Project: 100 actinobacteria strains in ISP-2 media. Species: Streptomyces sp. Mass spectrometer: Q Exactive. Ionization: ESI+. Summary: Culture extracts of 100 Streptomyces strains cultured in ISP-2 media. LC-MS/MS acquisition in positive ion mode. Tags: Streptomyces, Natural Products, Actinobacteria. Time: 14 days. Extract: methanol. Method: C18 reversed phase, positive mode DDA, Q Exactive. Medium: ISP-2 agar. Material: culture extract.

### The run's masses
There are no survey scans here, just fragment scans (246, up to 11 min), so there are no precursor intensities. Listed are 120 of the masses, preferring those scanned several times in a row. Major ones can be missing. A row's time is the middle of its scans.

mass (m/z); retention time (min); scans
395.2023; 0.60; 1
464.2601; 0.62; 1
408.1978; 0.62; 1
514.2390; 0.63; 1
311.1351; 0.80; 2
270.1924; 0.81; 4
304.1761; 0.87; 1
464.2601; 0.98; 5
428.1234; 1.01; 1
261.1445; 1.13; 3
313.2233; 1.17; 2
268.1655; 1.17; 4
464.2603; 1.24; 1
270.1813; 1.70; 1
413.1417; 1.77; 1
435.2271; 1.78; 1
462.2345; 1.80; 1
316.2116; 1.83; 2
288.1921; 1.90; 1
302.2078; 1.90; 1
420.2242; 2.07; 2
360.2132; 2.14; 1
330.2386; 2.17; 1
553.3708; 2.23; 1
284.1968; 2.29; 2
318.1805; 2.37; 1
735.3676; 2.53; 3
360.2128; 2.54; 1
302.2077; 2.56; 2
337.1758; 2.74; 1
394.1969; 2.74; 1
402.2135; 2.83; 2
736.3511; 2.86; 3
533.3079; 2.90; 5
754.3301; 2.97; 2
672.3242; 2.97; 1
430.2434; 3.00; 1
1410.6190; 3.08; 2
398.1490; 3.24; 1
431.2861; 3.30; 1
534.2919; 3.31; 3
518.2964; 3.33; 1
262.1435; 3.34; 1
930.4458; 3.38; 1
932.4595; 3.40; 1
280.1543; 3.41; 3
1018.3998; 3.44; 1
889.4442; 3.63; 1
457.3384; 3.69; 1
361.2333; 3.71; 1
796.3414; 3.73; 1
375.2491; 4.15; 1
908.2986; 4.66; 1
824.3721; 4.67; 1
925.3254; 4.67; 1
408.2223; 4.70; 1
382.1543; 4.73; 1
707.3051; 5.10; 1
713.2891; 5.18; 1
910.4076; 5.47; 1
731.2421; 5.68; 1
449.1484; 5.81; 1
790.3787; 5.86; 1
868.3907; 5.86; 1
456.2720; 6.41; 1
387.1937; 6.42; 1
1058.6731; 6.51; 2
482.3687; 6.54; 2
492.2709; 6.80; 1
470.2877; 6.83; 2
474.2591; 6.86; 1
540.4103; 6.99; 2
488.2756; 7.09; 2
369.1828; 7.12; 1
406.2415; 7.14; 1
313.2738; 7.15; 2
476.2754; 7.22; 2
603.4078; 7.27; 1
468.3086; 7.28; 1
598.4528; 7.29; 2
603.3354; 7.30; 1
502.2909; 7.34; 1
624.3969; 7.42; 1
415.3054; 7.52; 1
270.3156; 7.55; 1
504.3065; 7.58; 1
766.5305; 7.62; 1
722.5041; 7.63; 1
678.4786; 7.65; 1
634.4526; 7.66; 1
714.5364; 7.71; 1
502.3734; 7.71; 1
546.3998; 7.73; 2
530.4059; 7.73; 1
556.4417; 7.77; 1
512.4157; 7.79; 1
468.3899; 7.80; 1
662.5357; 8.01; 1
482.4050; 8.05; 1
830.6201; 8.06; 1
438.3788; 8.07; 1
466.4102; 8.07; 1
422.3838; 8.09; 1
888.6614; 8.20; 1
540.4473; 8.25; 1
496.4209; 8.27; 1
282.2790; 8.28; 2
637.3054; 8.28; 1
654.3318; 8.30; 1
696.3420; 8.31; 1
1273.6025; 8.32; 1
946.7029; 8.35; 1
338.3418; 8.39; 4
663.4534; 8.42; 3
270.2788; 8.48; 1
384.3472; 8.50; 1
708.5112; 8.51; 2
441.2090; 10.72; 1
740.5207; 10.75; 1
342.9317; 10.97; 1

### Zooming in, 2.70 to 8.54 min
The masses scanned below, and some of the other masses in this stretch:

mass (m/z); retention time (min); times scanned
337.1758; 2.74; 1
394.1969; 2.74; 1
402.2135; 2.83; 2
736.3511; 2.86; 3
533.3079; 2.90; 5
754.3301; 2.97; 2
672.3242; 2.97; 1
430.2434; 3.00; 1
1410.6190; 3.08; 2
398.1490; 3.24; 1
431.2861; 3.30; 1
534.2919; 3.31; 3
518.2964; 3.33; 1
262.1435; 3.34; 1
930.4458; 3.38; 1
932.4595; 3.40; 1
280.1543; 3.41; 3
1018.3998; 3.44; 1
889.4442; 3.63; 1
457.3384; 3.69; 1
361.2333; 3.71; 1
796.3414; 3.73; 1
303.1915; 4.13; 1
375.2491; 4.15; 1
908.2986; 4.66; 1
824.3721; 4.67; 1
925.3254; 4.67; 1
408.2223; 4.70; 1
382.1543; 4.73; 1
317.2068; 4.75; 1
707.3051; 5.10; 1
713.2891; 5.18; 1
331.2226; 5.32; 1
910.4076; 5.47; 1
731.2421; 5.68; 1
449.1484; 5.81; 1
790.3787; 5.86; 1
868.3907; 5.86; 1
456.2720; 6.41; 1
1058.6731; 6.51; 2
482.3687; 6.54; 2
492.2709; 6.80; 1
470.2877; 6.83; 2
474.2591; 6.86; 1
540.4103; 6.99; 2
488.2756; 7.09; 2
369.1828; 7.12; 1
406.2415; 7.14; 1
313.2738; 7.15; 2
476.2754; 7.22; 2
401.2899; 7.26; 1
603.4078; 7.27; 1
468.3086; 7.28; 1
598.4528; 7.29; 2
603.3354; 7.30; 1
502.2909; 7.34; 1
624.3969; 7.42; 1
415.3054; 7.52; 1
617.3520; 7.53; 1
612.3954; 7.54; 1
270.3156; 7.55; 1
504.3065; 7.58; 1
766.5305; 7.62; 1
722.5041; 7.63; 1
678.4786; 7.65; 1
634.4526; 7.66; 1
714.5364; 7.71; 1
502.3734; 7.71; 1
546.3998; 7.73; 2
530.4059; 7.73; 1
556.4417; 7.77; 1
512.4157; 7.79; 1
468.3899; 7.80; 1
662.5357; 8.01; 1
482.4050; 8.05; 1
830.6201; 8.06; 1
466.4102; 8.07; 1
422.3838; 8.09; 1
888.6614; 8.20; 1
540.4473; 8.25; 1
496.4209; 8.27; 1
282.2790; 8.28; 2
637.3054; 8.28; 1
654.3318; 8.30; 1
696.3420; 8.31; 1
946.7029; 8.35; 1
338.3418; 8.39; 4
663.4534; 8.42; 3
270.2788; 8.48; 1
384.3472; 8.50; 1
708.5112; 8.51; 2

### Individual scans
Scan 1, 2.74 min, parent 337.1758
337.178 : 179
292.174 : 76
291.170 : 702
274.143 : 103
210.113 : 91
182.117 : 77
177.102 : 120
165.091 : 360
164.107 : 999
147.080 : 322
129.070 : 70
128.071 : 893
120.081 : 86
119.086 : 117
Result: C17H25N2O5+; most likely C17H24N2O5 as [M+H]+. No structure assigned. Estimated probability 0.74. Likely class: Carboxylic acids and derivatives.
Peak formulas, by exact mass:
337.178: precursor
291.170: C16H23N2O3+ (loss of CH2O2)
274.143: C16H20NO3+ (loss of CH5NO2)
210.113: C11H16NO3+
182.117: C10H16NO2+
177.102: C10H13N2O+
165.091: C10H13O2+
164.107: C10H14NO+
147.080: C10H11O+
129.070: C10H9+
128.071: C6H10NO2+
120.081: C8H10N+
119.086: C9H11+

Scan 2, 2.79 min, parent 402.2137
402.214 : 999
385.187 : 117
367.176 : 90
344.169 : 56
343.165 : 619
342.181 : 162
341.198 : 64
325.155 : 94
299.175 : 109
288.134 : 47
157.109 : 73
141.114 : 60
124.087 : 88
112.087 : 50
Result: C20H28N5O4+; most likely C20H27N5O4 as [M+H]+. No structure assigned. Estimated probability 0.84.
Peak formulas, by exact mass:
402.214: precursor
385.187: C20H25N4O4+ (loss of NH3)
367.176: C20H23N4O3+ (loss of H2O + NH3)
343.165: C19H23N2O4+ (loss of CH5N3)
342.181: C19H24N3O3+ (loss of CH4N2O)
341.198: C19H25N4O2+ (loss of CH3NO2)
325.155: C19H21N2O3+ (loss of CH7N3O)
299.175: C18H23N2O2+
288.134: C15H18N3O3+
157.109: C6H13N4O+
141.114: C6H13N4+
124.087: C6H10N3+
112.087: C5H10N3+

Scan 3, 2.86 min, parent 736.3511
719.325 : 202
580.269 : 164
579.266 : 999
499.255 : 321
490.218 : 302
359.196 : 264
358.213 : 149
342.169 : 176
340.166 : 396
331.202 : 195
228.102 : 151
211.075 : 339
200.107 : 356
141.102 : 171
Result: Best ion formula, uncertain: C33H50N7O12+. This ion alone may not settle the call. Estimated probability 0.61.
Peak formulas, by exact mass:
719.325: C33H47N6O12+ (loss of NH3)
579.266: C27H39N4O10+
490.218: C24H32N3O8+
358.213: C20H28N3O3+
340.166: C19H22N3O3+
331.202: C19H27N2O3+
228.102: C14H14NO2+
211.075: C14H11O2+
200.107: C13H14NO+
141.102: C7H13N2O+

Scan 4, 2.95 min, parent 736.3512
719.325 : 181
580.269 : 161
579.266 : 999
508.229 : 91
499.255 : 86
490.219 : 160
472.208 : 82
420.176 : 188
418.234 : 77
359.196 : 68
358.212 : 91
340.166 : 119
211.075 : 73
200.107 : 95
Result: Best ion formula, uncertain: C33H50N7O12+. This ion alone may not settle the call. Estimated probability 0.74.
Peak formulas, by exact mass:
719.325: C33H47N6O12+ (loss of NH3)
579.266: C27H39N4O10+
508.229: C24H34N3O9+
490.219: C24H32N3O8+
472.208: C24H30N3O7+
420.176: C20H26N3O7+
358.212: C20H28N3O3+
340.166: C19H22N3O3+
211.075: C14H11O2+
200.107: C13H14NO+

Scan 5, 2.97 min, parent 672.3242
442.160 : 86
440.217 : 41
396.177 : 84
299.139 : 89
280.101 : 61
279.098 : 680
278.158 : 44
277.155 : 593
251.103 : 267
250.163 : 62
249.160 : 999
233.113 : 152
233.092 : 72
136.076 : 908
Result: C33H46N5O10+; most likely C33H45N5O10 as [M+H]+. No structure assigned. Estimated probability 0.84.
Chance of each structure for C33H45N5O10 [M+H]+:
CC(C)CC(NC(=O)C(N)Cc1ccc(O)cc1)C(=O)NC(CC(=O)O)C(=O)NC(C(=O)NC(Cc1ccc(O)cc1)C(=O)O)C(C)C, p=29%
other, p=71%
Peak formulas, by exact mass:
442.160: C22H24N3O7+
440.217: C24H30N3O5+
396.177: C18H26N3O7+
299.139: C17H19N2O3+
279.098: C13H15N2O5+
277.155: C15H21N2O3+
251.103: C12H15N2O4+
249.160: C14H21N2O2+
233.113: C9H17N2O5+
233.092: C12H13N2O3+
136.076: C8H10NO+

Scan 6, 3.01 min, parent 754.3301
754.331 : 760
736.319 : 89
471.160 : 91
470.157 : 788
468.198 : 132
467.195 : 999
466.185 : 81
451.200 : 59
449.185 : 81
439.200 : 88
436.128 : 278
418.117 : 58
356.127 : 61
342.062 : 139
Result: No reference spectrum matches. No confident formula.

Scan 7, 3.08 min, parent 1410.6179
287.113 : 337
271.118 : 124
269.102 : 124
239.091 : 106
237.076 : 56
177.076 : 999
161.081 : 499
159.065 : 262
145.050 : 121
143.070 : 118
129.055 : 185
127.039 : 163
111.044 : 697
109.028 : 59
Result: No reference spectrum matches. No confident formula. Small ions: 143.070 C7H11O3+, 129.055 C6H9O3+, 109.028 C6H5O2+.

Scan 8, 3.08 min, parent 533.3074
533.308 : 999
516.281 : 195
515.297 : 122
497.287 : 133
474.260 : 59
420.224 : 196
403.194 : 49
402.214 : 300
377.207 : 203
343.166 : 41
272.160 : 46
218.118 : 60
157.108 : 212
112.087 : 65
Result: C26H41N6O6+; most likely C26H40N6O6 as [M+H]+. No structure assigned. Estimated probability 0.93. Likely class: Carboxylic acids and derivatives.
Peak formulas, by exact mass:
533.308: precursor
516.281: C26H38N5O6+ (loss of NH3)
515.297: C26H39N6O5+ (loss of H2O)
497.287: C26H37N6O4+ (loss of 2 H2O)
474.260: C25H36N3O6+ (loss of CH5N3)
420.224: C20H30N5O5+
402.214: C20H28N5O4+
377.207: C20H29N2O5+
343.166: C19H23N2O4+
272.160: C12H22N3O4+
218.118: C13H16NO2+
157.108: C6H13N4O+
112.087: C5H10N3+

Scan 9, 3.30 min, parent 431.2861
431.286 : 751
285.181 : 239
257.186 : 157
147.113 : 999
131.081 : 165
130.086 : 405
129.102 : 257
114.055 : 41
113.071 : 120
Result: C20H39N4O6+; most likely C20H38N4O6 as [M+H]+. No structure assigned. Estimated probability 0.90. Likely class: Carboxylic acids and derivatives.
Peak formulas, by exact mass:
431.286: precursor
285.181: C14H25N2O4+
257.186: C13H25N2O3+
147.113: C6H15N2O2+
131.081: C5H11N2O2+
130.086: C6H12NO2+
129.102: C6H13N2O+
114.055: C5H8NO2+
113.071: C5H9N2O+

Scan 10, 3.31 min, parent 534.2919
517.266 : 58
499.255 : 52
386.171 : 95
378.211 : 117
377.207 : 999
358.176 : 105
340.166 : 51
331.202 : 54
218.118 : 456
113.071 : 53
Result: C26H40N5O7+; most likely C26H39N5O7 as [M+H]+. No structure assigned. Estimated probability 0.86. Likely class: Carboxylic acids and derivatives.
Peak formulas, by exact mass:
517.266: C26H37N4O7+ (loss of NH3)
499.255: C26H35N4O6+ (loss of H2O + NH3)
386.171: C20H24N3O5+
377.207: C20H29N2O5+
358.176: C19H24N3O4+
340.166: C19H22N3O3+
331.202: C19H27N2O3+
218.118: C13H16NO2+
113.071: C5H9N2O+

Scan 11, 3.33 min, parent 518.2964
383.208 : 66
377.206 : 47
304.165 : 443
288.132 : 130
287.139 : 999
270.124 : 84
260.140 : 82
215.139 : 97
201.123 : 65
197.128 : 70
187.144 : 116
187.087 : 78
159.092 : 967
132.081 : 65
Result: C26H40N5O6+; most likely C26H39N5O6 as [M+H]+. No structure assigned. Estimated probability 0.96. Likely class: Polypeptides.
Chance of each structure for C26H39N5O6 [M+H]+:
CCC(C)C(NC(=O)C(N)C(C)O)C(=O)NC(Cc1c[nH]c2ccccc12)C(=O)NC(C(=O)O)C(C)C (in silico), p=8%
CC(C)CC(NC(=O)C(N)C(C)O)C(=O)NC(Cc1c[nH]c2ccccc12)C(=O)NC(C(=O)O)C(C)C (in silico), p=4%
other, p=88%
Peak formulas, by exact mass:
383.208: C21H27N4O3+
377.206: C20H29N2O5+
304.165: C16H22N3O3+
288.132: C12H20N2O6+•
287.139: C16H19N2O3+
270.124: C15H16N3O2+
260.140: C14H18N3O2+
215.139: C10H19N2O3+
201.123: C9H17N2O3+
197.128: C10H17N2O2+
187.144: C9H19N2O2+
187.087: C11H11N2O+
159.092: C10H11N2+
132.081: C9H10N+

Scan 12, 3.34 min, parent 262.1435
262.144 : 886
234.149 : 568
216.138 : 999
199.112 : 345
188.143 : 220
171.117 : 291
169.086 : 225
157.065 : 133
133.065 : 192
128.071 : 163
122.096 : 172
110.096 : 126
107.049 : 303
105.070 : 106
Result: C15H20NO3+; most likely C15H19NO3 as [M+H]+. No structure assigned. Estimated probability 0.84.
Peak formulas, by exact mass:
262.144: precursor
234.149: C14H20NO2+ (loss of CO)
216.138: C14H18NO+ (loss of CH2O2)
199.112: C14H15O+ (loss of CH5NO2)
188.143: C13H18N+ (loss of C2H2O3)
171.117: C13H15+ (loss of C2H5NO3)
169.086: C9H13O3+ (loss of C6H7N)
157.065: C11H9O+
133.065: C9H9O+
128.071: C6H10NO2+
122.096: C8H12N+
110.096: C7H12N+
107.049: C7H7O+
105.070: C8H9+

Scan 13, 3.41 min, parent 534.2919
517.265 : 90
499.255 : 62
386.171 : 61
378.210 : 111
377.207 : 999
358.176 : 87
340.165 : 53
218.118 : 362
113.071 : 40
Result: C26H40N5O7+; most likely C26H39N5O7 as [M+H]+. No structure assigned. Estimated probability 0.86. Likely class: Carboxylic acids and derivatives.
Peak formulas, by exact mass:
517.265: C26H37N4O7+ (loss of NH3)
499.255: C26H35N4O6+ (loss of H2O + NH3)
386.171: C20H24N3O5+
377.207: C20H29N2O5+
358.176: C19H24N3O4+
340.165: C19H22N3O3+
218.118: C13H16NO2+
113.071: C5H9N2O+

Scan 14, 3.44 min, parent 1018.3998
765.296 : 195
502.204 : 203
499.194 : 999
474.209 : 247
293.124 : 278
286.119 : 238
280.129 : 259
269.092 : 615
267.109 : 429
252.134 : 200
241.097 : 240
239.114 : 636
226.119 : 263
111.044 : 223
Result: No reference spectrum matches. No confident formula.

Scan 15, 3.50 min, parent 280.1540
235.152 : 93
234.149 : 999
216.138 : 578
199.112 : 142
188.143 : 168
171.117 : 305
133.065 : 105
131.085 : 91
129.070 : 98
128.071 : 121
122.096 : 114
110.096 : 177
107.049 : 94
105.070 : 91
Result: Composition C15H22NO4+; not identified further. Estimated probability 1.00.
Peak formulas, by exact mass:
234.149: C14H20NO2+ (loss of CH2O2)
216.138: C14H18NO+ (loss of CH2O2 + H2O)
199.112: C14H15O+
188.143: C13H18N+ (loss of C2H4O4)
171.117: C13H15+
133.065: C9H9O+
131.085: C10H11+
129.070: C10H9+
128.071: C6H10NO2+
122.096: C8H12N+
110.096: C7H12N+
107.049: C7H7O+
105.070: C8H9+

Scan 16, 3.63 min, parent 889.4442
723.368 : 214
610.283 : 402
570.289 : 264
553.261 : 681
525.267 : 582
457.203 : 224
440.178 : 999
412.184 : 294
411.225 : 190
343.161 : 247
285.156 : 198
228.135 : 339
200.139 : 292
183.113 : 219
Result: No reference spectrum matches. No confident formula.

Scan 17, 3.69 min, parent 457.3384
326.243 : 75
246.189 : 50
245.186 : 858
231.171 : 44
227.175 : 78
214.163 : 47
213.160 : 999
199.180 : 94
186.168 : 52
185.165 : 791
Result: C23H45N4O5+; most likely C23H44N4O5 as [M+H]+. No structure assigned. Estimated probability 0.99.
Peak formulas, by exact mass:
326.243: C17H32N3O3+
245.186: C12H25N2O3+
231.171: C11H23N2O3+
227.175: C12H23N2O2+
213.160: C11H21N2O2+
199.180: C11H23N2O+
185.165: C10H21N2O+

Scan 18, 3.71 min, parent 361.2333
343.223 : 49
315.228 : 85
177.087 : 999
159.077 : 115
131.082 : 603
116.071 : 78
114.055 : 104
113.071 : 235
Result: Level 3: related to the [M+H]+ ion of 3-hydroxyundecanoyl glutamic acid, CCCCCCCCC(O)CC(=O)NC(CCC(=O)O)C(=O)O, with +CH3N (+29.0265 Da). 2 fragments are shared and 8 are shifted. Ion C17H33N2O6+, neutral C17H32N2O6. The formula is firmer than the structure.
Peak formulas, by exact mass:
343.223: C17H31N2O5+ (loss of H2O)
315.228: C16H31N2O4+ (loss of CH2O2)
177.087: C6H13N2O4+
159.077: C6H11N2O3+
131.082: C5H11N2O2+
114.055: C5H8NO2+
113.071: C5H9N2O+

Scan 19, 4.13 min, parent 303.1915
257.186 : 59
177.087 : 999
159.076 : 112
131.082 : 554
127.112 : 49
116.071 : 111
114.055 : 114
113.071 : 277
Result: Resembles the [M+H]+ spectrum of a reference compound (CCCCCCCC(=O)NC(CCO)C(=O)O, m/z 246.1700); the precursor differs by +C2H3NO. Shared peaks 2, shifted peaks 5. So [M+H]+ of C14H26N2O5. The scaffold is a hypothesis.
Peak formulas, by exact mass:
257.186: C13H25N2O3+ (loss of CH2O2)
177.087: C6H13N2O4+
159.076: C6H11N2O3+
131.082: C5H11N2O2+
127.112: C8H15O+
116.071: C5H10NO2+
113.071: C5H9N2O+

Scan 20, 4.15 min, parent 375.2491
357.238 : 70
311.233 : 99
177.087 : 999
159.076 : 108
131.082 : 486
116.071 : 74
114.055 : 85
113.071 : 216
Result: Level 3: related to the [M+H]+ ion of 3-hydroxylauroyl threonine, CCCCCCCCCC(O)CC(=O)NC(C(=O)O)C(C)O, with +C2H3NO (+57.0215 Da). 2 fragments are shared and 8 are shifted. That gives C18H34N2O6 ([M+H]+). The link is tentative.
Peak formulas, by exact mass:
357.238: C18H33N2O5+ (loss of H2O)
311.233: C17H31N2O3+ (loss of CH2O2 + H2O)
177.087: C6H13N2O4+
159.076: C6H11N2O3+
131.082: C5H11N2O2+
113.071: C5H9N2O+

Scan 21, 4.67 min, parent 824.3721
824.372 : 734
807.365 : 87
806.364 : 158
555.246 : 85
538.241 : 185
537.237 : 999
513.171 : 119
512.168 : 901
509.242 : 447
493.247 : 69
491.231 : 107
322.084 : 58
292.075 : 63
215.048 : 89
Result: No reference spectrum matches. No confident formula. Losses from the precursor: H2O to 806.364.

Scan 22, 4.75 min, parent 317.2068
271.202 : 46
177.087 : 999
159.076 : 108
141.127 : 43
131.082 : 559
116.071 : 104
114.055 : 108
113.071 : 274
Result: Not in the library, but it fragments like Glu-C9:0 (CCCCCCCCC(=O)NC(CCC(=O)O)C(=O)O) offset by +29.0265 = +CH3N. 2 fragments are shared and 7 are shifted. Ion C15H29N2O5+, neutral C15H28N2O5. The scaffold is a hypothesis.
Peak formulas, by exact mass:
177.087: C6H13N2O4+
159.076: C6H11N2O3+
141.127: C9H17O+
131.082: C5H11N2O2+
114.055: C5H8NO2+
113.071: C5H9N2O+

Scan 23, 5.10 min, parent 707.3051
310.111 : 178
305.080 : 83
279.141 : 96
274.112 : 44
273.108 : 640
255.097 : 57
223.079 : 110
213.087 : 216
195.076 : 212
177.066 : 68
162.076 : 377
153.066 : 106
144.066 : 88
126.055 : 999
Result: C31H51N2O14S+ fits the precursor's mass; [M+NH4]+ of C31H47NO14S. Structure not assigned.
Peak formulas, by exact mass:
310.111: C15H20NO4S+
279.141: C16H23O2S+
273.108: C11H17N2O6+
255.097: C11H15N2O5+
223.079: C12H15O2S+
213.087: C9H13N2O4+
195.076: C9H11N2O3+
177.066: C9H9N2O2+
162.076: C6H12NO4+
153.066: C7H9N2O2+
144.066: C6H10NO3+
126.055: C6H8NO2+

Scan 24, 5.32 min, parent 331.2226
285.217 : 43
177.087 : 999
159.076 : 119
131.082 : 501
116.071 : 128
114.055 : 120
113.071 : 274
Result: C16H31N2O5+; most likely C16H30N2O5 as [M+H]+. No structure assigned. Estimated probability 0.87. Likely class: Carboxylic acids and derivatives.
Peak formulas, by exact mass:
285.217: C15H29N2O3+ (loss of CH2O2)
177.087: C6H13N2O4+
159.076: C6H11N2O3+
131.082: C5H11N2O2+
116.071: C5H10NO2+
114.055: C5H8NO2+
113.071: C5H9N2O+

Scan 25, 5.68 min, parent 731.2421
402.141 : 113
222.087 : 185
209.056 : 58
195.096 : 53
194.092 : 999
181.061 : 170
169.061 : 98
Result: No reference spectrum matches. Candidate ion formulas, none certain: C21H43N6O22+, score 0.09. Small ions: 169.061 C7H9N2O3+.

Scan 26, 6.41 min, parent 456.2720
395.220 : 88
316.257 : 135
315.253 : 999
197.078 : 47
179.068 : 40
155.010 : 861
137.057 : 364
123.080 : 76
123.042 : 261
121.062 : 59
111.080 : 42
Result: Composition C20H43NO8P+; not identified further. Estimated probability 1.00. Likely class: Glycerophospholipids.
Peak formulas, by exact mass:
395.220: C18H36O7P+ (loss of C2H7NO)
315.253: C18H35O4+
155.010: C3H8O5P+
123.080: C8H11O+
111.080: C7H11O+

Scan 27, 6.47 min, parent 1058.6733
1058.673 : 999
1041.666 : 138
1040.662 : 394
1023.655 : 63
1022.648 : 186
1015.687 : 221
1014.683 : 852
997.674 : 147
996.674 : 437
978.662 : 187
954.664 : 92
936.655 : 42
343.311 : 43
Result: [M+H]+ of C54H95N3O17; probably Niphithricin A, Copiamycin, CNC(=N)NCCCC=CCCCC(C)CC(C)C1OC(=O)C=CC(C)C(O)CC(O)C(C)C(O)CCC(C)C(O)CC2(O)OC(CC(OC(=O)CC(=O)O)CC(O)CC(O)C(C)C(O)C=CC1C)CC(O)C2O or a near isomer. Estimated probability 0.76. Likely class: Macrolides and analogues.
Chance of each structure for C54H95N3O17 [M+H]+:
Niphithricin A, Copiamycin, CNC(=N)NCCCC=CCCCC(C)CC(C)C1OC(=O)C=CC(C)C(O)CC(O)C(C)C(O)CCC(C)C(O)CC2(O)OC(CC(OC(=O)CC(=O)O)CC(O)CC(O)C(C)C(O)C=CC1C)CC(O)C2O, p=36%
other, p=64%
Peak formulas, by exact mass:
1058.673: precursor
1040.662: C54H94N3O16+ (loss of H2O)
1022.648: C54H92N3O15+ (loss of 2 H2O)
1014.683: C53H96N3O15+ (loss of CO2)
996.674: C53H94N3O14+ (loss of CH2O3)
978.662: C53H92N3O13+ (loss of CH4O4)
954.664: C51H92N3O13+
343.311: C23H39N2+

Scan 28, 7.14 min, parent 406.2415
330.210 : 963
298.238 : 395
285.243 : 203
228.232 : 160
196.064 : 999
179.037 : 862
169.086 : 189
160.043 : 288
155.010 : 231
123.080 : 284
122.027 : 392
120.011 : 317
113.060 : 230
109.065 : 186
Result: Best ion formula, uncertain: C19H36NO8+. A better scan would help confirm this.

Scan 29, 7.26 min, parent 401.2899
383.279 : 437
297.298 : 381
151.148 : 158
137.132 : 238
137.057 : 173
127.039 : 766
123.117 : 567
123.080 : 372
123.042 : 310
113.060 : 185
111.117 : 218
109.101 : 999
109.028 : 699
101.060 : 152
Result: Composition C22H41O6+; not identified further. Estimated probability 0.99.
Peak formulas, by exact mass:
383.279: C22H39O5+ (loss of H2O)
151.148: C11H19+
137.132: C10H17+
127.039: C6H7O3+
123.117: C9H15+
123.080: C8H11O+
113.060: C6H9O2+
111.117: C8H15+
109.101: C8H13+
109.028: C6H5O2+
101.060: C5H9O2+

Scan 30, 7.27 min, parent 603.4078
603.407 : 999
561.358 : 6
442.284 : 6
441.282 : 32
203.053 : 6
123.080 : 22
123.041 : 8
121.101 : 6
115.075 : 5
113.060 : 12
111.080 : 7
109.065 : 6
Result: C30H60NaO10+; most likely C30H60O10 as [M+Na]+. No structure assigned. This ion alone may not settle the call. Estimated probability 0.80.
Peak formulas, by exact mass:
603.407: precursor
561.358: C27H54NaO10+ (loss of C3H6)
441.282: C22H42NaO7+
203.053: C6H12NaO6+
123.080: C8H11O+
123.041: C5H8NaO2+
121.101: C9H13+
115.075: C6H11O2+
113.060: C6H9O2+
111.080: C7H11O+
109.065: C7H9O+

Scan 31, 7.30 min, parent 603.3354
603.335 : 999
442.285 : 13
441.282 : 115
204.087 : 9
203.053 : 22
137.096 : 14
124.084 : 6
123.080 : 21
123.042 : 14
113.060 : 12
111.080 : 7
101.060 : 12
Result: C28H52NaO12+; most likely C28H52O12 as [M+Na]+. No structure assigned. Estimated probability 0.92.
Peak formulas, by exact mass:
603.335: precursor
441.282: C22H42NaO7+
203.053: C6H12NaO6+
137.096: C9H13O+
123.080: C8H11O+
123.042: C5H8NaO2+
113.060: C6H9O2+
111.080: C7H11O+
101.060: C5H9O2+

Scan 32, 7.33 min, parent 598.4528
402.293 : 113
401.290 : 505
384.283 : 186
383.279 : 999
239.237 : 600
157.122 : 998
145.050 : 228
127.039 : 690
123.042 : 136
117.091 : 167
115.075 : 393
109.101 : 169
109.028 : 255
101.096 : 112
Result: Appears at about the same time as scan 30, and the two masses fit one molecule, C30H60O10, as [M+Na]+ there and [M+NH4]+ here. The ion is then C30H64NO10+.
Chance of each structure for C30H60O10 [M+NH4]+:
C=CCOCC(C)OCC(C)OCC(C)OCC(C)OCC(C)OCC(C)OCC(C)OCC(C)OCC(C)O (in silico), p=7%
C=CCOC(C)COC(C)COC(C)COC(C)COC(C)COC(C)COC(C)COC(C)COC(C)CO (in silico), p=5%
other, p=88%
Peak formulas, by exact mass:
239.237: C16H31O+
157.122: C9H17O2+
145.050: C6H9O4+
127.039: C6H7O3+
117.091: C6H13O2+
115.075: C6H11O2+
109.101: C8H13+
109.028: C6H5O2+
101.096: C6H13O+

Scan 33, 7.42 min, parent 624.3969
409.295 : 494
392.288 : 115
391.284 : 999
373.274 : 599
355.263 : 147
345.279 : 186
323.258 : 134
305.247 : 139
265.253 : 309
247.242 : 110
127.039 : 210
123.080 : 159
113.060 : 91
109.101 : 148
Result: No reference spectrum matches. No confident formula. Small ions: 127.039 C6H7O3+, 109.101 C8H13+.

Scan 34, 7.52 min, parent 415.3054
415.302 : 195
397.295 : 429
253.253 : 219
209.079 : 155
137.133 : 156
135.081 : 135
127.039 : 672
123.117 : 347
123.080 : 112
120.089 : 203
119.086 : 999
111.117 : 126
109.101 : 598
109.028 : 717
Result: Best ion formula, uncertain: C23H43O6+. Estimated probability 0.60.
Peak formulas, by exact mass:
415.302: precursor
397.295: C23H41O5+ (loss of H2O)
253.253: C17H33O+
137.133: C10H17+
135.081: C9H11O+
127.039: C6H7O3+
123.117: C9H15+
123.080: C8H11O+
119.086: C9H11+
111.117: C8H15+
109.101: C8H13+
109.028: C6H5O2+

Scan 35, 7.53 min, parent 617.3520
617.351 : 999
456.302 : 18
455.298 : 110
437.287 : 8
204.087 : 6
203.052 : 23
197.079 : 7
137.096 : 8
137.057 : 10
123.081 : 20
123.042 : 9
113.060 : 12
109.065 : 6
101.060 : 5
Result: Best ion formula, uncertain: C29H54NaO12+. Estimated probability 0.53.
Chance of each structure for C29H54O12 [M+Na]+:
CCCCCCCCCCCCCCCCC(=O)OCC1OC(OC2(CO)OC(CO)C(O)C2O)C(O)C(O)C1O, p=17%
CCCCCCCCCCCCCCCCC(=O)OCC1(OC2OC(CO)C(O)C(O)C2O)OC(CO)C(O)C1O, p=4%
other, p=79%
Peak formulas, by exact mass:
617.351: precursor
455.298: C23H44NaO7+
437.287: C23H42NaO6+
203.052: C6H12NaO6+
197.079: C8H14NaO4+
137.096: C9H13O+
137.057: C6H10NaO2+
123.081: C8H11O+
123.042: C5H8NaO2+
113.060: C6H9O2+
109.065: C7H9O+
101.060: C5H9O2+

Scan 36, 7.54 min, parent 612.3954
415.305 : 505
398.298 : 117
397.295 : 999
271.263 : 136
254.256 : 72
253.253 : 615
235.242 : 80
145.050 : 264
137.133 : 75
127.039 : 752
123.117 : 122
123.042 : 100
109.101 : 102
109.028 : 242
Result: C29H58NO12+; most likely C29H54O12 as [M+NH4]+. No structure assigned. Estimated probability 0.79.
Chance of each structure for C29H54O12 [M+NH4]+:
CCCCCCCCCCCCCCCCC(=O)OCC1OC(OC2C(CO)OC(O)C(O)C2O)C(O)C(O)C1O, p=12%
CCCCCCCCCCCCCCCCC(=O)OCC1OC(OC2(CO)OC(CO)C(O)C2O)C(O)C(O)C1O, p=6%
CCCCCCCCCCCCCCCCC(=O)OCC1(OC2OC(CO)C(O)C(O)C2O)OC(CO)C(O)C1O, p=6%
CCCCCCCCCCCCCCCC(=O)C(O)C1OC(CO)C(OC2OC(CO)C(O)C(O)C2O)C(O)C1O, p=5%
CCCCCCCCC(CCCCCC)CC(=O)OC1OC(CO)C(OC2OC(CO)C(O)C(O)C2O)C(O)C1O, p=3%
other, p=68%
Peak formulas, by exact mass:
415.305: C23H43O6+
271.263: C17H35O2+
253.253: C17H33O+
235.242: C17H31+
145.050: C6H9O4+
137.133: C10H17+
127.039: C6H7O3+
123.117: C9H15+
109.101: C8H13+
109.028: C6H5O2+

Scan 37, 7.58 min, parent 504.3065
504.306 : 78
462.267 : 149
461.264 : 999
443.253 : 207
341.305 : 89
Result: Lipid LPE 18:0 (C23H48NO7P, [M+Na]+), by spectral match. The spectrum gives chain length, not branching or attachment site. Belongs to lysophosphatidylethanolamine.
Peak formulas, by exact mass:
504.306: precursor
461.264: C21H43NaO7P+ (loss of C2H5N)
443.253: C21H41NaO6P+ (loss of C2H7NO)
341.305: C21H41O3+

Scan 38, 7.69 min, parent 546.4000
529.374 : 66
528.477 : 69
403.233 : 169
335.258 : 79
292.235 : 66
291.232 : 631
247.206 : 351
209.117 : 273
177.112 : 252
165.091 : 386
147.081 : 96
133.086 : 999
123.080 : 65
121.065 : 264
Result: Tentatively CCCCCCCCCc1ccc(OCCOCCOCCOCCOCCOCCOCCO)cc1 or a related isomer (C29H52O8, [M+NH4]+). Estimated probability 0.51.
Chance of each structure for C29H52O8 [M+NH4]+:
CCCCCCCCCc1ccc(OCCOCCOCCOCCOCCOCCOCCO)cc1, p=21%
CCCCCCC(C)(C)c1ccc(OCCOCCOCCOCCOCCOCCOCCO)cc1, p=17%
other, p=62%
Peak formulas, by exact mass:
529.374: C29H53O8+ (loss of NH3)
403.233: C20H35O8+
291.232: C19H31O2+
247.206: C17H27O+
209.117: C12H17O3+
165.091: C10H13O2+
147.081: C10H11O+
123.080: C8H11O+
121.065: C8H9O+

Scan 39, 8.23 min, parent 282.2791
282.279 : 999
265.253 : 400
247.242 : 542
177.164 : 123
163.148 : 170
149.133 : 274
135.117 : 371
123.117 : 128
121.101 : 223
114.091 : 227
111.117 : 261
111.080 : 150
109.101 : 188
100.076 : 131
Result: Tentatively the lipid FA 18:1 amide (C18H35NO, [M+H]+). Estimated probability 0.52.
Peak formulas, by exact mass:
282.279: precursor
265.253: C18H33O+ (loss of NH3)
247.242: C18H31+ (loss of H2O + NH3)
149.133: C11H17+
135.117: C10H15+
123.117: C9H15+
121.101: C9H13+
114.091: C6H12NO+
111.117: C8H15+
111.080: C7H11O+
109.101: C8H13+
100.076: C5H10NO+

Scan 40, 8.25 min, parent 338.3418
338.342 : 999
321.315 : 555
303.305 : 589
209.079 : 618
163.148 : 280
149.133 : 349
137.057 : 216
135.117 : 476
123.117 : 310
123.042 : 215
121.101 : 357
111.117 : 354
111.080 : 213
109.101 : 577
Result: Tentatively the lipid FA 22:1 amide (C22H43NO, [M+H]+). Estimated probability 0.58.
Peak formulas, by exact mass:
338.342: precursor
321.315: C22H41O+ (loss of NH3)
303.305: C22H39+ (loss of H2O + NH3)
163.148: C12H19+
149.133: C11H17+
135.117: C10H15+
123.117: C9H15+
121.101: C9H13+
111.117: C8H15+
111.080: C7H11O+
109.101: C8H13+

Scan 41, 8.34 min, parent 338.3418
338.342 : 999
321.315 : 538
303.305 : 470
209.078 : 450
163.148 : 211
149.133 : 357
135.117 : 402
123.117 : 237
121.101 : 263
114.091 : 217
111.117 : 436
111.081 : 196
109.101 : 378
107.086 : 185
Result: Tentatively the lipid FA 22:1 amide (C22H43NO, [M+H]+). Estimated probability 0.59.
Peak formulas, by exact mass:
338.342: precursor
321.315: C22H41O+ (loss of NH3)
303.305: C22H39+ (loss of H2O + NH3)
163.148: C12H19+
149.133: C11H17+
135.117: C10H15+
123.117: C9H15+
121.101: C9H13+
114.091: C6H12NO+
111.117: C8H15+
111.081: C7H11O+
109.101: C8H13+
107.086: C8H11+

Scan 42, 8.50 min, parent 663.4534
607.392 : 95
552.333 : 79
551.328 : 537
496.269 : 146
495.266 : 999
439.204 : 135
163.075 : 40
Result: Likely Tris(2,4-di-tert-butylphenyl)phosphate, CC(C)(C)c1ccc(OP(=O)(Oc2ccc(C(C)(C)C)cc2C(C)(C)C)Oc2ccc(C(C)(C)C)cc2C(C)(C)C)c(C(C)(C)C)c1 (C42H63O4P, [M+H]+). Estimated probability 0.82. Likely class: Organic phosphoric acids and derivatives.
Chance of each structure for C42H63O4P [M+H]+:
Tris(2,4-di-tert-butylphenyl)phosphate, CC(C)(C)c1ccc(OP(=O)(Oc2ccc(C(C)(C)C)cc2C(C)(C)C)Oc2ccc(C(C)(C)C)cc2C(C)(C)C)c(C(C)(C)C)c1, p=82%
other, p=18%
Peak formulas, by exact mass:
607.392: C38H56O4P+ (loss of C4H8)
551.328: C34H48O4P+
495.266: C30H40O4P+
439.204: C26H32O4P+

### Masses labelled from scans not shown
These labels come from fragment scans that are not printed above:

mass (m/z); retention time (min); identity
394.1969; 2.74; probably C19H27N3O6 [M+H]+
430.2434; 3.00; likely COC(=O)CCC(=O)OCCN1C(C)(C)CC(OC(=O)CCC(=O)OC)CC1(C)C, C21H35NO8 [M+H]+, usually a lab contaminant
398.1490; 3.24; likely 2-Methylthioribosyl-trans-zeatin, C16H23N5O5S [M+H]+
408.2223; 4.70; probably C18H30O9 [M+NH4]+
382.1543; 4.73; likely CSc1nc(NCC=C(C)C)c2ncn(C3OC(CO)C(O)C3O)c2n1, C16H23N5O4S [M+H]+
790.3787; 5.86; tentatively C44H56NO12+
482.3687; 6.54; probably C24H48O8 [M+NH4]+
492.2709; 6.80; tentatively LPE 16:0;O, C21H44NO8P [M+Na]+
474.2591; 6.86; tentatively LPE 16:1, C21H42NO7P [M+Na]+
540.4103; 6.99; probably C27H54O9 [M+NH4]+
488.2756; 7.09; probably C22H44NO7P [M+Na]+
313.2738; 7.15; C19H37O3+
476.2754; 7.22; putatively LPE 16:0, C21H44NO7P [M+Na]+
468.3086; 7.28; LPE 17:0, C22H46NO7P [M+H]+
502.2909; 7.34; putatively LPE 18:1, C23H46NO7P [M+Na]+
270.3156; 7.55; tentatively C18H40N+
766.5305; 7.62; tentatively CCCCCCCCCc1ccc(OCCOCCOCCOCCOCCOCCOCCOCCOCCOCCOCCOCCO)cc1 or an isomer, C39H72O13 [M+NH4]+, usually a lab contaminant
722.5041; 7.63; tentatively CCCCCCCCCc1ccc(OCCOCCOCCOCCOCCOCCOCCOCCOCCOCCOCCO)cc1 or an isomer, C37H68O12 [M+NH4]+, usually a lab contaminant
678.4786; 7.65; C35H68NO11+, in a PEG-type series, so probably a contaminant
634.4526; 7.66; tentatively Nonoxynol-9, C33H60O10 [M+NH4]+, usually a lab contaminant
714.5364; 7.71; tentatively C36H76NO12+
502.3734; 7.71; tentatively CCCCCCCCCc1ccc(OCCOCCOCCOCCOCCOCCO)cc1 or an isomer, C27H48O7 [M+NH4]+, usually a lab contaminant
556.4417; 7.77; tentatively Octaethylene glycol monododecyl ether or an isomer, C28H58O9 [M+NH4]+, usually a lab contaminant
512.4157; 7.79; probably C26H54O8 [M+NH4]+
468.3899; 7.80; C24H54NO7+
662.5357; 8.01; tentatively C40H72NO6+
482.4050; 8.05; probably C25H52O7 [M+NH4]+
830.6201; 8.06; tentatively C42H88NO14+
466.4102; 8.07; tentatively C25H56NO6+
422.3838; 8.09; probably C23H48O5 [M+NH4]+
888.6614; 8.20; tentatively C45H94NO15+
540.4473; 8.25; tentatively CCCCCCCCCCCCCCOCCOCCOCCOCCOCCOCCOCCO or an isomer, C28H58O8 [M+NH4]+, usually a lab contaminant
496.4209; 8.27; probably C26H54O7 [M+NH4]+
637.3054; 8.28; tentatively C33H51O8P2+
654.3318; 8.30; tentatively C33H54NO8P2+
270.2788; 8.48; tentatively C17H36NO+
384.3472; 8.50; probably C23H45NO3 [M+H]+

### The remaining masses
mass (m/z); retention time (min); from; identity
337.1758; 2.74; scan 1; probably C17H24N2O5 [M+H]+
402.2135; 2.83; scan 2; probably C20H27N5O4 [M+H]+
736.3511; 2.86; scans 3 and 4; tentatively C33H50N7O12+
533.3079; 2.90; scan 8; probably C26H40N6O6 [M+H]+
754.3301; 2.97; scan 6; unknown
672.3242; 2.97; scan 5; probably C33H45N5O10 [M+H]+
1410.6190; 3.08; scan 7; unknown
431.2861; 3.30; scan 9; probably C20H38N4O6 [M+H]+
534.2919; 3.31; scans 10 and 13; probably C26H39N5O7 [M+H]+
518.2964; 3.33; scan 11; probably C26H39N5O6 [M+H]+
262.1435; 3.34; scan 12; probably C15H19NO3 [M+H]+
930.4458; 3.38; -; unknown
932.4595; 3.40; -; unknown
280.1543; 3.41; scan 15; C15H22NO4+
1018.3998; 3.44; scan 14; unknown
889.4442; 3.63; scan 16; unknown
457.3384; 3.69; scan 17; probably C23H44N4O5 [M+H]+
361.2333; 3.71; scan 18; probably C17H32N2O6 [M+H]+
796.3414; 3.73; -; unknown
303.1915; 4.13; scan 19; probably C14H26N2O5 [M+H]+
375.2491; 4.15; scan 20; probably C18H34N2O6 [M+H]+
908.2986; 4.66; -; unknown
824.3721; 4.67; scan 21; unknown
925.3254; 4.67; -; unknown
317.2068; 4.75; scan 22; C15H29N2O5+
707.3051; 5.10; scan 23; probably C31H47NO14S [M+NH4]+
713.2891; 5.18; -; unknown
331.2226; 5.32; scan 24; probably C16H30N2O5 [M+H]+
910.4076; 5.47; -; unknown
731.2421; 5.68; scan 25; unknown
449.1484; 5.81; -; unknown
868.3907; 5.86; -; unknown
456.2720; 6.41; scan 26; C20H43NO8P+
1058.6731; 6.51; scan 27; likely Niphithricin A, Copiamycin or an isomer, C54H95N3O17 [M+H]+
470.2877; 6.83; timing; probably [M+H]+ of the molecule that gives 492.2709 (tentatively LPE 16:0;O)
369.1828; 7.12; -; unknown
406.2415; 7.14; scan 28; tentatively C19H36NO8+
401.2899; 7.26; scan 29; C22H41O6+
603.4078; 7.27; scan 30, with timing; probably [M+Na]+ of the molecule that gives 598.4528 (C30H60O10)
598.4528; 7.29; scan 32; probably C30H60O10 [M+NH4]+
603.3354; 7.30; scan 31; probably C28H52O12 [M+Na]+
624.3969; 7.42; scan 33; unknown
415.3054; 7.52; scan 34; tentatively C23H43O6+
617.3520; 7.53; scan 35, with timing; probably [M+Na]+ of the molecule that gives 612.3954 (C29H54O12)
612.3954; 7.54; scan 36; probably C29H54O12 [M+NH4]+
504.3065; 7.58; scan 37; putatively LPE 18:0, C23H48NO7P [M+Na]+
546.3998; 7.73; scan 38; tentatively CCCCCCCCCc1ccc(OCCOCCOCCOCCOCCOCCOCCO)cc1 or an isomer, C29H52O8 [M+NH4]+, usually a lab contaminant
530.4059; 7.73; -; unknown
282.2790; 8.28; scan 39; tentatively FA 18:1 amide, C18H35NO [M+H]+, usually a lab contaminant
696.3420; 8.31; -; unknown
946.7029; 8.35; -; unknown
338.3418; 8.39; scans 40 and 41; tentatively FA 22:1 amide, C22H43NO [M+H]+, usually a lab contaminant
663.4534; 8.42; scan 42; likely Tris(2,4-di-tert-butylphenyl)phosphate, C42H63O4P [M+H]+, usually a lab contaminant
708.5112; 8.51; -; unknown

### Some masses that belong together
- At 6.80 min, 2 masses probably come from one molecule, tentatively LPE 16:0;O (C21H44NO8P): 492.2709 [M+Na]+ and 470.2877 [M+H]+.
- At 7.29 min, 2 masses probably come from one molecule, C30H60O10: 598.4528 [M+NH4]+ and 603.4078 [M+Na]+.
- At 7.54 min, 2 masses probably come from one molecule, C29H54O12: 612.3954 [M+NH4]+ and 617.3520 [M+Na]+.